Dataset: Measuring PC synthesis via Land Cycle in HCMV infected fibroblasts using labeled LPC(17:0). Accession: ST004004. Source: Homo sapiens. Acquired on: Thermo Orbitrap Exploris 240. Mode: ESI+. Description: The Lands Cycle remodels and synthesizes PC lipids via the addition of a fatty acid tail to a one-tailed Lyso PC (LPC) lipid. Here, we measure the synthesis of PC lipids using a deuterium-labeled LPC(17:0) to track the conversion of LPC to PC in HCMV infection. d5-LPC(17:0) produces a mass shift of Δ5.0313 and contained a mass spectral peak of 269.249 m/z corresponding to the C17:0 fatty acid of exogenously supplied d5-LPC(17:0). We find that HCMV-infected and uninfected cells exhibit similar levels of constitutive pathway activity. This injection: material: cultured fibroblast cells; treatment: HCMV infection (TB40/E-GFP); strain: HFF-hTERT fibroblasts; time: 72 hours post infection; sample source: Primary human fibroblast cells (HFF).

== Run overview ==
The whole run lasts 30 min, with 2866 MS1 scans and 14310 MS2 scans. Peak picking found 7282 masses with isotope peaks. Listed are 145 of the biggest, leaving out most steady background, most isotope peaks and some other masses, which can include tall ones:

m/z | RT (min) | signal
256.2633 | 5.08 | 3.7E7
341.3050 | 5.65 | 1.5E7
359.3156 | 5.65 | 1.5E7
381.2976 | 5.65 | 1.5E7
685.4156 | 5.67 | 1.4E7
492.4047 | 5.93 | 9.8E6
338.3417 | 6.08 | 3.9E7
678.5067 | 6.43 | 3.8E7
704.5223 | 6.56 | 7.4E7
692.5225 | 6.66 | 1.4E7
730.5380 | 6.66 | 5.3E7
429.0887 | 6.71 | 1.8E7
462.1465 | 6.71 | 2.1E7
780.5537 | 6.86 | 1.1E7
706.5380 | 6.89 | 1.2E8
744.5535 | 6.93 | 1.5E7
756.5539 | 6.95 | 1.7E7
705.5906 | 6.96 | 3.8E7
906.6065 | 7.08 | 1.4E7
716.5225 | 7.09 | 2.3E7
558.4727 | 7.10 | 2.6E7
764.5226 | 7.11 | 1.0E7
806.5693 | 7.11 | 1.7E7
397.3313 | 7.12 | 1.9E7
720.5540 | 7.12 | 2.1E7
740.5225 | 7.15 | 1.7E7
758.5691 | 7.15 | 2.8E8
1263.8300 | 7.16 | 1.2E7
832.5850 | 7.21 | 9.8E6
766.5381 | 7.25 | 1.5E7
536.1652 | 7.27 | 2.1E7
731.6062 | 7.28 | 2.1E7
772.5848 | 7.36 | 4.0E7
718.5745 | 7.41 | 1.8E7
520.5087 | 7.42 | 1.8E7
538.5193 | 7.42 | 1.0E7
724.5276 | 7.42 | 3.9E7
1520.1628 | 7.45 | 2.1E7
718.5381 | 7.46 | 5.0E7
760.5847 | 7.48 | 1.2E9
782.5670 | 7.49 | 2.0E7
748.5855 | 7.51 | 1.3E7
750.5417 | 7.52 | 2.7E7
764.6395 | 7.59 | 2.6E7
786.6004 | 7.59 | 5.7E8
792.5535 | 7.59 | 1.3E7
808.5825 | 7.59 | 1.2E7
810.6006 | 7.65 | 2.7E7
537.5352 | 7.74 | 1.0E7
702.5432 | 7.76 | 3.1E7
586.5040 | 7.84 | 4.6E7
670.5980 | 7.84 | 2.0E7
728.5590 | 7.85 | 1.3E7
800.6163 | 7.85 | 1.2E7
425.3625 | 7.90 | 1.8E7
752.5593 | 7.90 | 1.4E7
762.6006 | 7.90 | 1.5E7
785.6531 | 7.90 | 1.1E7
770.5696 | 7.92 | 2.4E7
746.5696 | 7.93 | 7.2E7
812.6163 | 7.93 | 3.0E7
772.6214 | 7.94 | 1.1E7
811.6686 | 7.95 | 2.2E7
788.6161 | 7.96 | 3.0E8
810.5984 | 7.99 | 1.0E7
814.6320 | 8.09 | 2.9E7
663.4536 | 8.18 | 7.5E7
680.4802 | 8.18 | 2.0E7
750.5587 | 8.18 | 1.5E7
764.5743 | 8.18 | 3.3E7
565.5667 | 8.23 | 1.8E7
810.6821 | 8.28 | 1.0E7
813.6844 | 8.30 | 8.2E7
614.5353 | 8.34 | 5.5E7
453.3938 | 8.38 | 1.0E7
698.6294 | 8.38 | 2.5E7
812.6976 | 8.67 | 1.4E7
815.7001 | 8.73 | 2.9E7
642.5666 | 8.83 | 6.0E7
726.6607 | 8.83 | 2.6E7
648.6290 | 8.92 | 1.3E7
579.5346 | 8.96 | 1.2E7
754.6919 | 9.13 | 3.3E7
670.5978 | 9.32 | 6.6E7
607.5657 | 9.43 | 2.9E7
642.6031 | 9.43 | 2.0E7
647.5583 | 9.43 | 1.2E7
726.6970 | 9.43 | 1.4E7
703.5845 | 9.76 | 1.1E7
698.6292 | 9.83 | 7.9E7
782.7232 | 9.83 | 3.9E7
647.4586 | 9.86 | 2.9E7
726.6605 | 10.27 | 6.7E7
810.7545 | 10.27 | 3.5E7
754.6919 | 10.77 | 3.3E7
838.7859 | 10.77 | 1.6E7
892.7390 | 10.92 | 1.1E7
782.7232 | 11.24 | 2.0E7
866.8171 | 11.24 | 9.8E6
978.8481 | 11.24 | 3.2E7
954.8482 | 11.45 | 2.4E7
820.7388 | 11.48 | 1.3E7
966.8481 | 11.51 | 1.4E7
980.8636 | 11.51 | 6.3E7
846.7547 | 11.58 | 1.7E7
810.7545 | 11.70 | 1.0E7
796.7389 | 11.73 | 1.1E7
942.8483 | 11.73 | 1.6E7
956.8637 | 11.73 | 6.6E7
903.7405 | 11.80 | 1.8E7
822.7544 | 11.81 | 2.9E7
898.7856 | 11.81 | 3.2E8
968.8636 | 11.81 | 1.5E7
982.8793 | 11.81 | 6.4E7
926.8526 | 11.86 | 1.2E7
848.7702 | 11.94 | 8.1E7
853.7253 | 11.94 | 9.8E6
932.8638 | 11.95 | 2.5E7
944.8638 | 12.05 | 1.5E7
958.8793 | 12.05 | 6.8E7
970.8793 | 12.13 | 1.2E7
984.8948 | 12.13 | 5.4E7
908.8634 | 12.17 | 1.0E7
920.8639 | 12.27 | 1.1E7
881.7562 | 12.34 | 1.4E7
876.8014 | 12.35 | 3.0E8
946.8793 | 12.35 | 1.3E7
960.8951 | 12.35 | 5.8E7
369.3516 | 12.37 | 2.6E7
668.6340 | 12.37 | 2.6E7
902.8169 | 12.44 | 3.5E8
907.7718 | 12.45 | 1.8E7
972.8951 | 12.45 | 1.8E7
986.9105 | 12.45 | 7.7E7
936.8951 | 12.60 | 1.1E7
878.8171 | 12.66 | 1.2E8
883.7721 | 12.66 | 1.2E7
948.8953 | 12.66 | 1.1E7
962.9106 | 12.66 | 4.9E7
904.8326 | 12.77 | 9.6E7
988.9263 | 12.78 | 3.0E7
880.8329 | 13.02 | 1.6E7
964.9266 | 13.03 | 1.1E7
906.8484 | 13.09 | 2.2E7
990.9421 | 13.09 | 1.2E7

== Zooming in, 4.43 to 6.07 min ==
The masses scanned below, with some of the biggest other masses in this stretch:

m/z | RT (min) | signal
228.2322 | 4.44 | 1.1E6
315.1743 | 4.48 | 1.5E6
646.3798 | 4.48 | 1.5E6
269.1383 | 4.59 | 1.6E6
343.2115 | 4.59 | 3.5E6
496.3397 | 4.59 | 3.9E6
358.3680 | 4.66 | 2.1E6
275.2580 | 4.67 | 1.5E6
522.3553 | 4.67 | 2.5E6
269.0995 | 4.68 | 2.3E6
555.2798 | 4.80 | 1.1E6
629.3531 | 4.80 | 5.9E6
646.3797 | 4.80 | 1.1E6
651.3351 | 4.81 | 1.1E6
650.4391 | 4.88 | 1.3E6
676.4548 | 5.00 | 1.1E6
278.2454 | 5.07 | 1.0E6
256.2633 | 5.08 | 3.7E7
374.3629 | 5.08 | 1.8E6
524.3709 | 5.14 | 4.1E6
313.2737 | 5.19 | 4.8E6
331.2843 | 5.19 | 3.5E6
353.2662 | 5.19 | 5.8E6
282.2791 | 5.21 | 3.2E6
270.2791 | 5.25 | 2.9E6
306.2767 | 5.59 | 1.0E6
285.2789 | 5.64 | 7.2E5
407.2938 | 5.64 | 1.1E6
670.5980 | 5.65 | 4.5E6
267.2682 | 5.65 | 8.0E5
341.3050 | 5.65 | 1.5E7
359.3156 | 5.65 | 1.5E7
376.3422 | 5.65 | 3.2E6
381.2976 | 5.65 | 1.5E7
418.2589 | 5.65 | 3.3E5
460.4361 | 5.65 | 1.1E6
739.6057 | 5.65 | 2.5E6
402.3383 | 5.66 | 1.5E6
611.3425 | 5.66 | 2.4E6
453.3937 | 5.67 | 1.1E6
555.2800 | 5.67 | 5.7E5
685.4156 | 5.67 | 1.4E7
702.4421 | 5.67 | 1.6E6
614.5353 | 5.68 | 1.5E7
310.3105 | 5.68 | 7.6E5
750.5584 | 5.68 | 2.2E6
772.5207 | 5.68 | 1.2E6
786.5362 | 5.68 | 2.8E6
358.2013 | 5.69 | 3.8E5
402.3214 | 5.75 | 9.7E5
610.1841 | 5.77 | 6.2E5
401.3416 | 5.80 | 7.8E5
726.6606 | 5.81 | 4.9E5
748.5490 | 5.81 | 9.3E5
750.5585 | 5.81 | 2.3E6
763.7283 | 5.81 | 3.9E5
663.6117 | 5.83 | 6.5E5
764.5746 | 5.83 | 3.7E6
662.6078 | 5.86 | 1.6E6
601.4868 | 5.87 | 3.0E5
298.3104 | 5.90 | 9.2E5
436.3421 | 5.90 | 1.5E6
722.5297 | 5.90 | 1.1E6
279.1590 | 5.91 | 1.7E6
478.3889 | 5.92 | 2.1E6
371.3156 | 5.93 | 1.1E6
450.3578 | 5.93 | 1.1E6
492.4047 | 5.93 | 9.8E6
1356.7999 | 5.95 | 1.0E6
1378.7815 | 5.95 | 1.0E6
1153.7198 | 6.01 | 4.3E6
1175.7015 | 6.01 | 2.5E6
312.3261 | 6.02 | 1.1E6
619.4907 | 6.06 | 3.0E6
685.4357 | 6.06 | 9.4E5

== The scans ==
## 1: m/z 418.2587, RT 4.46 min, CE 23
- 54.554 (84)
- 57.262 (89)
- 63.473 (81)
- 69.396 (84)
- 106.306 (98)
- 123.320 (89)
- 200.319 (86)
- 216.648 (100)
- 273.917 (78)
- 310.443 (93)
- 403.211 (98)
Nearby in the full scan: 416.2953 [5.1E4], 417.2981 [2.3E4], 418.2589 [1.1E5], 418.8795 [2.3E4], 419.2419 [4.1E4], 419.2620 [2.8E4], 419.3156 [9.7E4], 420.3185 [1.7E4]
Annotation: Ion formula probably C24H36NO5+. This scan alone may not settle the call. Some main peaks are unassigned, so the spectrum may be mixed.

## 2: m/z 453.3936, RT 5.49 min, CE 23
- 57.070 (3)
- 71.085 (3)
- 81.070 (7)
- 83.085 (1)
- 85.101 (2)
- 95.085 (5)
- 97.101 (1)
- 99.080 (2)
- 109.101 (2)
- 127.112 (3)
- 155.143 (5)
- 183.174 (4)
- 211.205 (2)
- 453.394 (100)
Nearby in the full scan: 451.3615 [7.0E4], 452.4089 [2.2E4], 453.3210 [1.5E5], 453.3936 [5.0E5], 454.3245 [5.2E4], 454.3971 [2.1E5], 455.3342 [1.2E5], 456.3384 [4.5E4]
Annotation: Ion formula C28H53O4+; adduct and structure open.
Peak formulas, by exact mass: 453.394: C28H53O4+ (precursor); 211.205: C14H27O+; 183.174: C12H23O+; 155.143: C10H19O+; 127.112: C8H15O+; 109.101: C8H13+; 99.080: C6H11O+; 97.101: C7H13+; 95.085: C7H11+; 85.101: C6H13+; 83.085: C6H11+; 81.070: C6H9+; 71.085: C5H11+; 57.070: C4H9+

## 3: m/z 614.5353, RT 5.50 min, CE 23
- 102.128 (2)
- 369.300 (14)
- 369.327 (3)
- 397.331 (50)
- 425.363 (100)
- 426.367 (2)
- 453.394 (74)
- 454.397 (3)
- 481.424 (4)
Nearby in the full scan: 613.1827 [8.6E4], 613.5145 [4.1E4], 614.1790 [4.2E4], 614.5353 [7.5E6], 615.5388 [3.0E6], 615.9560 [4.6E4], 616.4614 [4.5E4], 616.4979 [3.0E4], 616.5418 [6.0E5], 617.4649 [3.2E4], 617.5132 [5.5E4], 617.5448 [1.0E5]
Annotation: Ion C36H72NO6+, likely [M+NH4]+ of C36H68O6; structure open.
Peak formulas, by exact mass: 481.424: C30H57O4+; 453.394: C28H53O4+; 425.363: C26H49O4+; 397.331: C24H45O4+; 369.300: C22H41O4+

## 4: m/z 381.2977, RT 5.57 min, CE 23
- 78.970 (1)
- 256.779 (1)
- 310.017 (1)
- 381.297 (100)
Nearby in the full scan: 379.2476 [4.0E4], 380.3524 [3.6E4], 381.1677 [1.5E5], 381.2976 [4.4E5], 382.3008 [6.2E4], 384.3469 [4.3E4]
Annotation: Ion formula probably C21H42NaO4+. Another ion of the same compound would help confirm this.

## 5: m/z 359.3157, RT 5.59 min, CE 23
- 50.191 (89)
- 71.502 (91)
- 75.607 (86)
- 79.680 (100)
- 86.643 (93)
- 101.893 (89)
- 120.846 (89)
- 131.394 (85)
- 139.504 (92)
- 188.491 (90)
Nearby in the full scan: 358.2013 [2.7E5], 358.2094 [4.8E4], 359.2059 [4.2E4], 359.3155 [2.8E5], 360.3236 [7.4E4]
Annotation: Comes out with scan 4, and the two masses fit one molecule, C21H42O4, as [M+Na]+ there and [M+H]+ here. So this ion is probably C21H43O4+.

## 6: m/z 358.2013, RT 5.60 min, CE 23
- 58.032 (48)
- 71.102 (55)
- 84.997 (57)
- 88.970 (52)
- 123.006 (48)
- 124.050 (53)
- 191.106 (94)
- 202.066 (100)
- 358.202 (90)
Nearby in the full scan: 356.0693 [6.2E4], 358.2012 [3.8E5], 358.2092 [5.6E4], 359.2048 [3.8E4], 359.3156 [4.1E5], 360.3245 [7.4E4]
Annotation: Ion formula C21H28NO4+; adduct and structure open. This scan alone may not settle the call.

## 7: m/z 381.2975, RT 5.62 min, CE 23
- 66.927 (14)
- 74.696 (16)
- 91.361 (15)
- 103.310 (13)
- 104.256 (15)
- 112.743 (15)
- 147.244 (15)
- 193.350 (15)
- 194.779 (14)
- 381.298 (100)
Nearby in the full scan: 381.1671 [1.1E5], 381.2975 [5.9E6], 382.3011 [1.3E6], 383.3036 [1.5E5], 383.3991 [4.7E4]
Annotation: Ion formula probably C21H42NaO4+. Another ion of the same compound would help confirm this. Some main peaks are unassigned, so the spectrum may be mixed.

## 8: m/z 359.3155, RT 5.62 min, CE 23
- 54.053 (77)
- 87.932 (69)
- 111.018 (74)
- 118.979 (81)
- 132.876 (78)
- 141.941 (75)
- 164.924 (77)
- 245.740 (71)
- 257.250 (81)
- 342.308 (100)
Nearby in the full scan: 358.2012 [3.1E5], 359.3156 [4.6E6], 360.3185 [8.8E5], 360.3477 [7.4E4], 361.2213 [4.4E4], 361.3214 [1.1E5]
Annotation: Comes out with scan 4, and the two masses fit one molecule, C21H42O4, as [M+Na]+ there and [M+H]+ here. So this ion is probably C21H43O4+.

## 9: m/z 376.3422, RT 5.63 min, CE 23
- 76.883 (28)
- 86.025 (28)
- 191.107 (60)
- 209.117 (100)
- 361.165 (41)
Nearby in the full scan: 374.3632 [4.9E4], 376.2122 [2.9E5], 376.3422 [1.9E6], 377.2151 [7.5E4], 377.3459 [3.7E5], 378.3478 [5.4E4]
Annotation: Comes out with scan 4, and together they fit one molecule, C21H42O4, as [M+Na]+ there and [M+NH4]+ here. That would make the ion C21H46NO4+.

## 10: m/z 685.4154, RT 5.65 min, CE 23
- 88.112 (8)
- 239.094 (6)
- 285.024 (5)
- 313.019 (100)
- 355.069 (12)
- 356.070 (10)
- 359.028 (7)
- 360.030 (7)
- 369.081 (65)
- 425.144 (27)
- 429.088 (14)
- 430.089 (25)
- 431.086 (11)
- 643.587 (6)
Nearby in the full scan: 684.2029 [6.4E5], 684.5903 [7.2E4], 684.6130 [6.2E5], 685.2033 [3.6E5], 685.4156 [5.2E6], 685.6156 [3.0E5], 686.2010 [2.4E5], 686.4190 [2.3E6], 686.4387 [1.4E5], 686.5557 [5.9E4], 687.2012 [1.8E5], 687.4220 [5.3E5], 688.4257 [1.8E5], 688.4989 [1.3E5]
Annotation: Likely siloxane background ion. This scan alone may not settle the call.

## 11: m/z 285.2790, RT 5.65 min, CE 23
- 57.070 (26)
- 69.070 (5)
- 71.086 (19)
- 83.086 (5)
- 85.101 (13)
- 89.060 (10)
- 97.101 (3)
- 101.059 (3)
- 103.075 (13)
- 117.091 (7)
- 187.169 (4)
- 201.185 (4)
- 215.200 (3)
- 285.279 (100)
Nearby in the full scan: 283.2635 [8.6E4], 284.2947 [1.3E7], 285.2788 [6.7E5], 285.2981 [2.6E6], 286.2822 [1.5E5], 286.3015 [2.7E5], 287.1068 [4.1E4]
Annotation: Tentatively stearic acid, CCCCCCCCCCCCCCCCCC(=O)O or a related isomer (C18H36O2, [M+H]+). The spectrum may be mixed.
Peak formulas, by exact mass: 285.279: C18H37O2+ (precursor); 215.200: C13H27O2+ (loss of C5H10); 201.185: C12H25O2+ (loss of C6H12); 187.169: C11H23O2+ (loss of C7H14); 117.091: C6H13O2+; 103.075: C5H11O2+; 101.059: C5H9O2+; 97.101: C7H13+; 85.101: C6H13+; 83.086: C6H11+; 71.086: C5H11+; 69.070: C5H9+; 57.070: C4H9+

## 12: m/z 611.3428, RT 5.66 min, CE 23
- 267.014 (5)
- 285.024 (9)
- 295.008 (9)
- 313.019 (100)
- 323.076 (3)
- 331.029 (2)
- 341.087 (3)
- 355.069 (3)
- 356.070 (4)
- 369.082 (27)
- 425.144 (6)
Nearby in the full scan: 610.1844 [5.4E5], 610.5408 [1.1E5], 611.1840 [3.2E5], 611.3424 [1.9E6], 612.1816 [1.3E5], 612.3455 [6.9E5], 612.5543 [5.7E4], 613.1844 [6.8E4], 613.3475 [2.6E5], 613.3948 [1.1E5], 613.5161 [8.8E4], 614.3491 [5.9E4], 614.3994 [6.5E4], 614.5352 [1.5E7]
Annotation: Precursor ion composition C32H51O11+; no structure assigned.
Peak formulas, by exact mass: 425.144: C20H25O10+; 369.082: C16H17O10+; 313.019: C12H9O10+; 295.008: C12H7O9+; 285.024: C11H9O9+; 267.014: C11H7O8+

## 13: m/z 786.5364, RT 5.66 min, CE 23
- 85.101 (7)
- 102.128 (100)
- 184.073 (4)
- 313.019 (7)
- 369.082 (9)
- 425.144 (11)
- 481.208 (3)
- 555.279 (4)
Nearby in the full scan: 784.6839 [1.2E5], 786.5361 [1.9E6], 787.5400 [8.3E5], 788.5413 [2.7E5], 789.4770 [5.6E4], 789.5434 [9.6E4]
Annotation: No confident formula. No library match.

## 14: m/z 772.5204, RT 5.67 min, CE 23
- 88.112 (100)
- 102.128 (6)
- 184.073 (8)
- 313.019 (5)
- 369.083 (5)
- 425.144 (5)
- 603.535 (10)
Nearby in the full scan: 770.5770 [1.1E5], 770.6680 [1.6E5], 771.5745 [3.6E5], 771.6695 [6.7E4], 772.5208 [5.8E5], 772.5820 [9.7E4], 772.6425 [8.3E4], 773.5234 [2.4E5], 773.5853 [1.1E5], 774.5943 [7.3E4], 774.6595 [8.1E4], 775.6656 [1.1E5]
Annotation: No confident formula. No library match.

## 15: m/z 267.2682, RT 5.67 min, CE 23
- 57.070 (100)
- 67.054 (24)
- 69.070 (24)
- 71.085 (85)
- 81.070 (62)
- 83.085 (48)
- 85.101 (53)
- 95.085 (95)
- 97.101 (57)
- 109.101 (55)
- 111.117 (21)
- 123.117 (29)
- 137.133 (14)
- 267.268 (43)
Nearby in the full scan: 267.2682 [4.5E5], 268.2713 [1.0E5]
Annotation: Ion formula C18H35O+; adduct and structure open.
Peak formulas, by exact mass: 267.268: C18H35O+ (precursor); 137.133: C10H17+; 123.117: C9H15+; 111.117: C8H15+; 109.101: C8H13+; 97.101: C7H13+; 95.085: C7H11+; 85.101: C6H13+; 83.085: C6H11+; 81.070: C6H9+; 71.085: C5H11+; 69.070: C5H9+; 67.054: C5H7+; 57.070: C4H9+

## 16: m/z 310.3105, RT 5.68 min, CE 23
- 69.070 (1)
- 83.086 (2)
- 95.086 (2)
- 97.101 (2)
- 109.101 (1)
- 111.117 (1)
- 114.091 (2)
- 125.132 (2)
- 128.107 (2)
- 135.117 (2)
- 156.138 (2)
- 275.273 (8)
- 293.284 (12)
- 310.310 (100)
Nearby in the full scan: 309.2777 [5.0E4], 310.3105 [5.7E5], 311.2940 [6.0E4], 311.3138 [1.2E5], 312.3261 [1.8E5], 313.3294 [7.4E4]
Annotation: Tentatively the lipid FA 20:1 amide (C20H39NO, [M+H]+).
Peak formulas, by exact mass: 310.310: C20H40NO+ (precursor); 293.284: C20H37O+ (loss of NH3); 275.273: C20H35+ (loss of H2O + NH3); 156.138: C9H18NO+; 135.117: C10H15+; 128.107: C7H14NO+; 125.132: C9H17+; 114.091: C6H12NO+; 111.117: C8H15+; 109.101: C8H13+; 97.101: C7H13+; 95.086: C7H11+; 83.086: C6H11+; 69.070: C5H9+

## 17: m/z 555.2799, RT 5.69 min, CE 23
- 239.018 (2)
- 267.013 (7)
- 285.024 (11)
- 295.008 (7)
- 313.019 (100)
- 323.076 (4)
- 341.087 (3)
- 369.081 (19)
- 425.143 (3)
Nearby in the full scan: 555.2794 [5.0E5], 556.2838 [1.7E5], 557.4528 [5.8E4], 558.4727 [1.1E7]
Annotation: Ion formula probably C28H43O11+.
Peak formulas, by exact mass: 369.081: C16H17O10+; 313.019: C12H9O10+; 295.008: C12H7O9+; 285.024: C11H9O9+; 267.013: C11H7O8+

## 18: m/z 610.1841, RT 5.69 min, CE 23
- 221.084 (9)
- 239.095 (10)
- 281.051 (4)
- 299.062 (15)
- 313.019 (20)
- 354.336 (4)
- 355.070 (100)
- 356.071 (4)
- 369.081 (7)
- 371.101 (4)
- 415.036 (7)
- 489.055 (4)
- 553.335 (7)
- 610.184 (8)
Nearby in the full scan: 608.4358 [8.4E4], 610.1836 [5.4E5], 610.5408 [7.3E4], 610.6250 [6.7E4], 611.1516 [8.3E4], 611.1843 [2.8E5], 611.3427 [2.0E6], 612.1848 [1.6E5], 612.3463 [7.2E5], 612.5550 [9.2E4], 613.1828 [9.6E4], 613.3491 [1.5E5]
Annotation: Likely siloxane background ion.

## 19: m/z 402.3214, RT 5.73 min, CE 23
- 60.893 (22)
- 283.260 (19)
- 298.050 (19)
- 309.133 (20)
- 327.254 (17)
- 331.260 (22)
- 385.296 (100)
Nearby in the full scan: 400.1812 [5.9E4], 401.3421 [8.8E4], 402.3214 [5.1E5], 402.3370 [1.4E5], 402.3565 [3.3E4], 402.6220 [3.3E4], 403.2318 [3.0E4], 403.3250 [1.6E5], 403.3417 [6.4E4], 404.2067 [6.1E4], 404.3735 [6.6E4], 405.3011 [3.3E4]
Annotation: Ion formula probably C22H44NO5+.

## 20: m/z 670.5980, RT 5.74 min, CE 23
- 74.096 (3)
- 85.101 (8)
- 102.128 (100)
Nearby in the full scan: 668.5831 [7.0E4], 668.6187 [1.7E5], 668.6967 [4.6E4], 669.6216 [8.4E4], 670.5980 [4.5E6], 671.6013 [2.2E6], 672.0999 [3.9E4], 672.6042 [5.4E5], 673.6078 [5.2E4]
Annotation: Precursor ion composition C40H80NO6+; no structure assigned.
Peak formulas, by exact mass: 85.101: C6H13+

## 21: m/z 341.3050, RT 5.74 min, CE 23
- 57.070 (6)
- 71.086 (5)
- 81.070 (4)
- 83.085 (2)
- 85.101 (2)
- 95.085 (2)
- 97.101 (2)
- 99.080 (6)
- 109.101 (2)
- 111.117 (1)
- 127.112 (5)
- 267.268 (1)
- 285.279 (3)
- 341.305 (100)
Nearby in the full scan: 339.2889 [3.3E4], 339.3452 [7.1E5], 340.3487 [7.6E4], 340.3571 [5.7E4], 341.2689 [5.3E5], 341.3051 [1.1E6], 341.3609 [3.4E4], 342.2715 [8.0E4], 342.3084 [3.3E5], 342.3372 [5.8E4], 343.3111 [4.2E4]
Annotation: Probably MG 18:0, C21H42O4, as [M+H-H2O]+.
Peak formulas, by exact mass: 341.305: C21H41O3+ (precursor); 285.279: C18H37O2+ (loss of C3H4O); 267.268: C18H35O+ (loss of C3H6O2); 127.112: C8H15O+; 111.117: C8H15+; 109.101: C8H13+; 99.080: C6H11O+; 97.101: C7H13+; 95.085: C7H11+; 85.101: C6H13+; 83.085: C6H11+; 81.070: C6H9+; 71.086: C5H11+; 57.070: C4H9+

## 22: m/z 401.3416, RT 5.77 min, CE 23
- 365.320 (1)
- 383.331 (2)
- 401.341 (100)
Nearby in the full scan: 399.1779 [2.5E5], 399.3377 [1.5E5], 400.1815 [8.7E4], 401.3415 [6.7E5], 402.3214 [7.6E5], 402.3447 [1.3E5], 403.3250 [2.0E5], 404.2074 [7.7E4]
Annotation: Ion formula C27H45O2+; adduct and structure open. This scan alone may not settle the call.
Candidates for C27H44O2 [M+H]+, with the chance of each: alfacalcidol, C=C1C(=CC=C2CCCC3(C)C2CCC3C(C)CCCC(C)C)CC(O)CC1O (29%); cholesta-5,7-dien-3beta,24S-diol, CC(C)C(O)CCC(C)C1CCC2C3=CC=C4CC(O)CCC4(C)C3CCC21C (6%); cholesta-5,7-dien-3beta,25-diol, CC(CCCC(C)(C)O)C1CCC2C3=CC=C4CC(O)CCC4(C)C3CCC21C (6%); Colestolone, CC(C)CCCC(C)C1CC(=O)C2=C3CCC4CC(O)CCC4(C)C3CCC21C (5%); Cholesta-5,7-diene-1,3-diol, CC(C)CCCC(C)C1CCC2C3=CC=C4CC(O)CC(O)C4(C)C3CCC21C (4%); none of these (50%)
Peak formulas, by exact mass: 401.341: C27H45O2+ (precursor); 383.331: C27H43O+ (loss of H2O); 365.320: C27H41+ (loss of 2 H2O)

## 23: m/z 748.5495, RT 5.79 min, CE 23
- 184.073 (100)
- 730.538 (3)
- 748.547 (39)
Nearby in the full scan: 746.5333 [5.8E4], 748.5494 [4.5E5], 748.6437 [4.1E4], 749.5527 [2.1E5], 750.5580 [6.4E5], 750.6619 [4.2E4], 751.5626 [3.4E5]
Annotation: Tentatively the lipid PC 32:1;O (C40H78NO9P, [M+H]+).
Peak formulas, by exact mass: 748.547: C40H79NO9P+ (precursor); 184.073: C5H15NO4P+

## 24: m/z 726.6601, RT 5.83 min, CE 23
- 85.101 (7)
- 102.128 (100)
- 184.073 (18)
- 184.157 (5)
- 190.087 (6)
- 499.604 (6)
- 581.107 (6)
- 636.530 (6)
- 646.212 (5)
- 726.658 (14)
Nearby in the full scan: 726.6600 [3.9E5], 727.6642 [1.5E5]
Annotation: Ion formula probably C44H88NO6+.
Peak formulas, by exact mass: 726.658: C44H88NO6+ (precursor); 190.087: C11H12NO2+; 85.101: C6H13+

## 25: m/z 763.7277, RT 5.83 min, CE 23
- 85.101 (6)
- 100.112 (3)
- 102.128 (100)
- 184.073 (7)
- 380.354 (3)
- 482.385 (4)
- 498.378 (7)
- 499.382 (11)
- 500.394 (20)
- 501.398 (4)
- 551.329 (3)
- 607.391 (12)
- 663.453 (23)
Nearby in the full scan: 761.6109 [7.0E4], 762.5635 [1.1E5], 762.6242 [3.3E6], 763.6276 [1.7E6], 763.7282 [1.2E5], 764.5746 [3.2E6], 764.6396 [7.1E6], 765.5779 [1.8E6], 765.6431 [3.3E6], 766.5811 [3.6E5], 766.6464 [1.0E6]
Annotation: No confident formula. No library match. The spectrum may be mixed.

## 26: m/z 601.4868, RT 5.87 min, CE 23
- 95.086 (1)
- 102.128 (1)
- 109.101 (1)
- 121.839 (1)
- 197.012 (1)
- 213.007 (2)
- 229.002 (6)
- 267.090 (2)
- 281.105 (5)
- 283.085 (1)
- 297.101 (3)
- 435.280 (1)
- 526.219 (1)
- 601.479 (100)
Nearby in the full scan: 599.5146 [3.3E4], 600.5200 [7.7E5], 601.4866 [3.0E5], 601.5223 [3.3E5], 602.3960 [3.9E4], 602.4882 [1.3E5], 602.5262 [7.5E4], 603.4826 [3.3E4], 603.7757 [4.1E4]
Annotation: No confident formula. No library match. The spectrum may be mixed.

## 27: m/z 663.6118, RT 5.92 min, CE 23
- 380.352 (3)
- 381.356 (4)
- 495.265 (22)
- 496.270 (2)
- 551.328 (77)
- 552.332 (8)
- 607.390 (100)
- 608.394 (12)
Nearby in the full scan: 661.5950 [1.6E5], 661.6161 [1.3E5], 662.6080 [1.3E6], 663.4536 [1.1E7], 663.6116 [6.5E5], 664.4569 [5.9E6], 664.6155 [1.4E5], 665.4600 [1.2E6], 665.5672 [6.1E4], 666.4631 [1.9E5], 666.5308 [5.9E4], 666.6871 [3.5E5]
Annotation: Ion formula C42H80NO4+; adduct and structure open. What was isolated is the M+1 isotope of that ion. The spectrum may be mixed.

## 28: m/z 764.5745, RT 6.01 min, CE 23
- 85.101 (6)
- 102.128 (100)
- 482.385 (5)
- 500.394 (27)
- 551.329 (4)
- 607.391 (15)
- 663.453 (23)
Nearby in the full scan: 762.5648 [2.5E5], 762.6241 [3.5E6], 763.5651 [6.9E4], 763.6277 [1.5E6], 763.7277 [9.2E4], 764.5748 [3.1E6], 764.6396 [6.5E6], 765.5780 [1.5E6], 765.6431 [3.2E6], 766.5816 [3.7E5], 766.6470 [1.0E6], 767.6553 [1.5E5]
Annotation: No confident formula. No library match. The spectrum may be mixed.

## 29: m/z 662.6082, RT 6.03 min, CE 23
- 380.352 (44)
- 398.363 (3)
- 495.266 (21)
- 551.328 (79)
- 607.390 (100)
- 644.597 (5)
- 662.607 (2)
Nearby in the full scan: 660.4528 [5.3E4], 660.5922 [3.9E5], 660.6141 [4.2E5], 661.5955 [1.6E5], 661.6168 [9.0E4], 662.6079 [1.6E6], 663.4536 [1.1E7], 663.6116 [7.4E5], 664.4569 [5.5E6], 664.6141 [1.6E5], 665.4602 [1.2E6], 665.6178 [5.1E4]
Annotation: Ion formula C42H80NO4+; adduct and structure open. Some main peaks are unassigned, so the spectrum may be mixed.

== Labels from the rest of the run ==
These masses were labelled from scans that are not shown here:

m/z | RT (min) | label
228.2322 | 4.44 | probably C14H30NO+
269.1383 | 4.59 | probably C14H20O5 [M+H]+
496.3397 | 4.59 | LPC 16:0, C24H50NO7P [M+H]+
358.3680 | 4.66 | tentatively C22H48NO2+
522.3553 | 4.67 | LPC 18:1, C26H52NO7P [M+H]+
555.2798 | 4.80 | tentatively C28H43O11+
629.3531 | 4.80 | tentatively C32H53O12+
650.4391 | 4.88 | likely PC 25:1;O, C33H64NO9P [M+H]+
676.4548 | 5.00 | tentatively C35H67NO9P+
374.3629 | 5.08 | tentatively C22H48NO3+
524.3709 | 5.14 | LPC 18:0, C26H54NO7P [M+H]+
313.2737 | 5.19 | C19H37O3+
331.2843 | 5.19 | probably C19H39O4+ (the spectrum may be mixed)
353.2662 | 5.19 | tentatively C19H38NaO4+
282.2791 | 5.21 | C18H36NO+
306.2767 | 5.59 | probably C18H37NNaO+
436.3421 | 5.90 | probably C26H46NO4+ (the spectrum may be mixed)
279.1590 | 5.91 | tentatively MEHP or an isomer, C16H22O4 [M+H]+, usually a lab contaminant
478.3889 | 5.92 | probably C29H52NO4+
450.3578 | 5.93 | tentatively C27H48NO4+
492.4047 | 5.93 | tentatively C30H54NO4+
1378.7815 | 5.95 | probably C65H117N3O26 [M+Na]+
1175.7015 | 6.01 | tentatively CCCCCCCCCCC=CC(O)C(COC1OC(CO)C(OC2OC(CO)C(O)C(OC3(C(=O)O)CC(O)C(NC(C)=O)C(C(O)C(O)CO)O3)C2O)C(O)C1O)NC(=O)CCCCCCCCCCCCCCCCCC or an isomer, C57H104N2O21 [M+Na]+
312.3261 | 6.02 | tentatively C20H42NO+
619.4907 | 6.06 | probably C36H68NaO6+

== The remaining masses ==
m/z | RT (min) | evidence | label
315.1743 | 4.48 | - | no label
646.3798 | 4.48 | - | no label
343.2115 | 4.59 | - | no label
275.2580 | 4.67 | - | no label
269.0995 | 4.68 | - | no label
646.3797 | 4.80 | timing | probably [M+NH4]+ of the molecule that gives 629.3531 (tentatively C32H52O12)
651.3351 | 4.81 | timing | probably [M+Na]+ of the molecule that gives 629.3531 (tentatively C32H52O12)
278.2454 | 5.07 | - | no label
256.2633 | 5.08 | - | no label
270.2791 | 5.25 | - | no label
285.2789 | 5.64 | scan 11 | tentatively stearic acid or an isomer, C18H36O2 [M+H]+ (the spectrum may be mixed)
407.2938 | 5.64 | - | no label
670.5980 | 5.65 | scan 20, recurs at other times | C40H80NO6+ (perhaps background, or a peak's tail)
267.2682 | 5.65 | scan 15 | C18H35O+
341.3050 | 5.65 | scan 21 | likely MG 18:0, C21H42O4 [M+H-H2O]+
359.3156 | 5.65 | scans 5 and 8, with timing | probably [M+H]+ of the molecule that gives 381.2976 (tentatively C21H42O4)
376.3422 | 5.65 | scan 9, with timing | probably [M+NH4]+ of the molecule that gives 381.2976 (tentatively C21H42O4)
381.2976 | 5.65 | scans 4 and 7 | tentatively C21H42NaO4+, which with 359.3156 and 376.3422 fits [M+Na]+ of C21H42O4
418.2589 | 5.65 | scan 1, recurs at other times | tentatively C24H36NO5+ (the spectrum may be mixed) (perhaps background, or a peak's tail)
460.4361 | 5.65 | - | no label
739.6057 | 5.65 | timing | probably [2M+Na]+ of the molecule that gives 341.3050 (likely MG 18:0)
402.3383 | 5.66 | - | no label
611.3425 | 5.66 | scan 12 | C32H51O11+
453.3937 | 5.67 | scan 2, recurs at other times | C28H53O4+ (perhaps background, or a peak's tail)
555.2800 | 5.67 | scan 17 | tentatively C28H43O11+
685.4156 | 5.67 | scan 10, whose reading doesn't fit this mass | no label
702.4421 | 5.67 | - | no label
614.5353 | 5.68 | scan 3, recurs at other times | probably C36H68O6 [M+NH4]+ (perhaps background, or a peak's tail)
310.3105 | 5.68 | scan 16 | tentatively FA 20:1 amide, C20H39NO [M+H]+, usually a lab contaminant
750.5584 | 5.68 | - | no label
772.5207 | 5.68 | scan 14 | no label
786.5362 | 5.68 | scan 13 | no label
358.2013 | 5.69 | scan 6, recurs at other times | probably C21H28NO4+ (perhaps background, or a peak's tail)
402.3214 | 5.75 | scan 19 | tentatively C22H44NO5+
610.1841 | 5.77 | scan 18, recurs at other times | probably a siloxane background ion (perhaps background, or a peak's tail)
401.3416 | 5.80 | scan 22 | probably C27H45O2+
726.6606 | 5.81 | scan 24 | tentatively C44H88NO6+
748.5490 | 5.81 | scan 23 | tentatively PC 32:1;O, C40H78NO9P [M+H]+
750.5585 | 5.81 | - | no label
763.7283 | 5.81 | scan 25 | no label
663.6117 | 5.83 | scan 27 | perhaps an isotope peak of C42H80NO4+
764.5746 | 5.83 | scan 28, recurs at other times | no label (perhaps background, or a peak's tail)
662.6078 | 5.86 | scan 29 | probably C42H80NO4+ (the spectrum may be mixed)
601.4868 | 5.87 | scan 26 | no label
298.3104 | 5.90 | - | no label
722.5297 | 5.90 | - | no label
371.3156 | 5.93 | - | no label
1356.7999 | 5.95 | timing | probably [M+H]+ of the molecule that gives 1378.7815 (C65H117N3O26)
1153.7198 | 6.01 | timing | probably [M+H]+ of the molecule that gives 1175.7015 (C57H104N2O21)
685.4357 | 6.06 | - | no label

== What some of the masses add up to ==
- At 4.80 min, 3 masses probably come from one molecule, C32H52O12: 629.3531 [M+H]+, 651.3351 [M+Na]+ and 646.3797 [M+NH4]+.
- At 5.65 min, 2 masses probably come from one molecule, likely MG 18:0 (C21H42O4): 341.3050 [M+H-H2O]+ and 739.6057 [2M+Na]+.
- At 5.65 min, 3 masses probably come from one molecule, C21H42O4: 381.2976 [M+Na]+, 359.3156 [M+H]+ and 376.3422 [M+NH4]+.
- At 5.95 min, 2 masses probably come from one molecule, C65H117N3O26: 1378.7815 [M+Na]+ and 1356.7999 [M+H]+.
- At 6.01 min, 2 masses probably come from one molecule, tentatively CCCCCCCCCCC=CC(O)C(COC1OC(CO)C(OC2OC(CO)C(O)C(OC3(C(=O)O)CC(O)C(NC(C)=O)C(C(O)C(O)CO)O3)C2O)C(O)C1O)NC(=O)CCCCCCCCCCCCCCCCCC or an isomer (C57H104N2O21): 1175.7015 [M+Na]+ and 1153.7198 [M+H]+.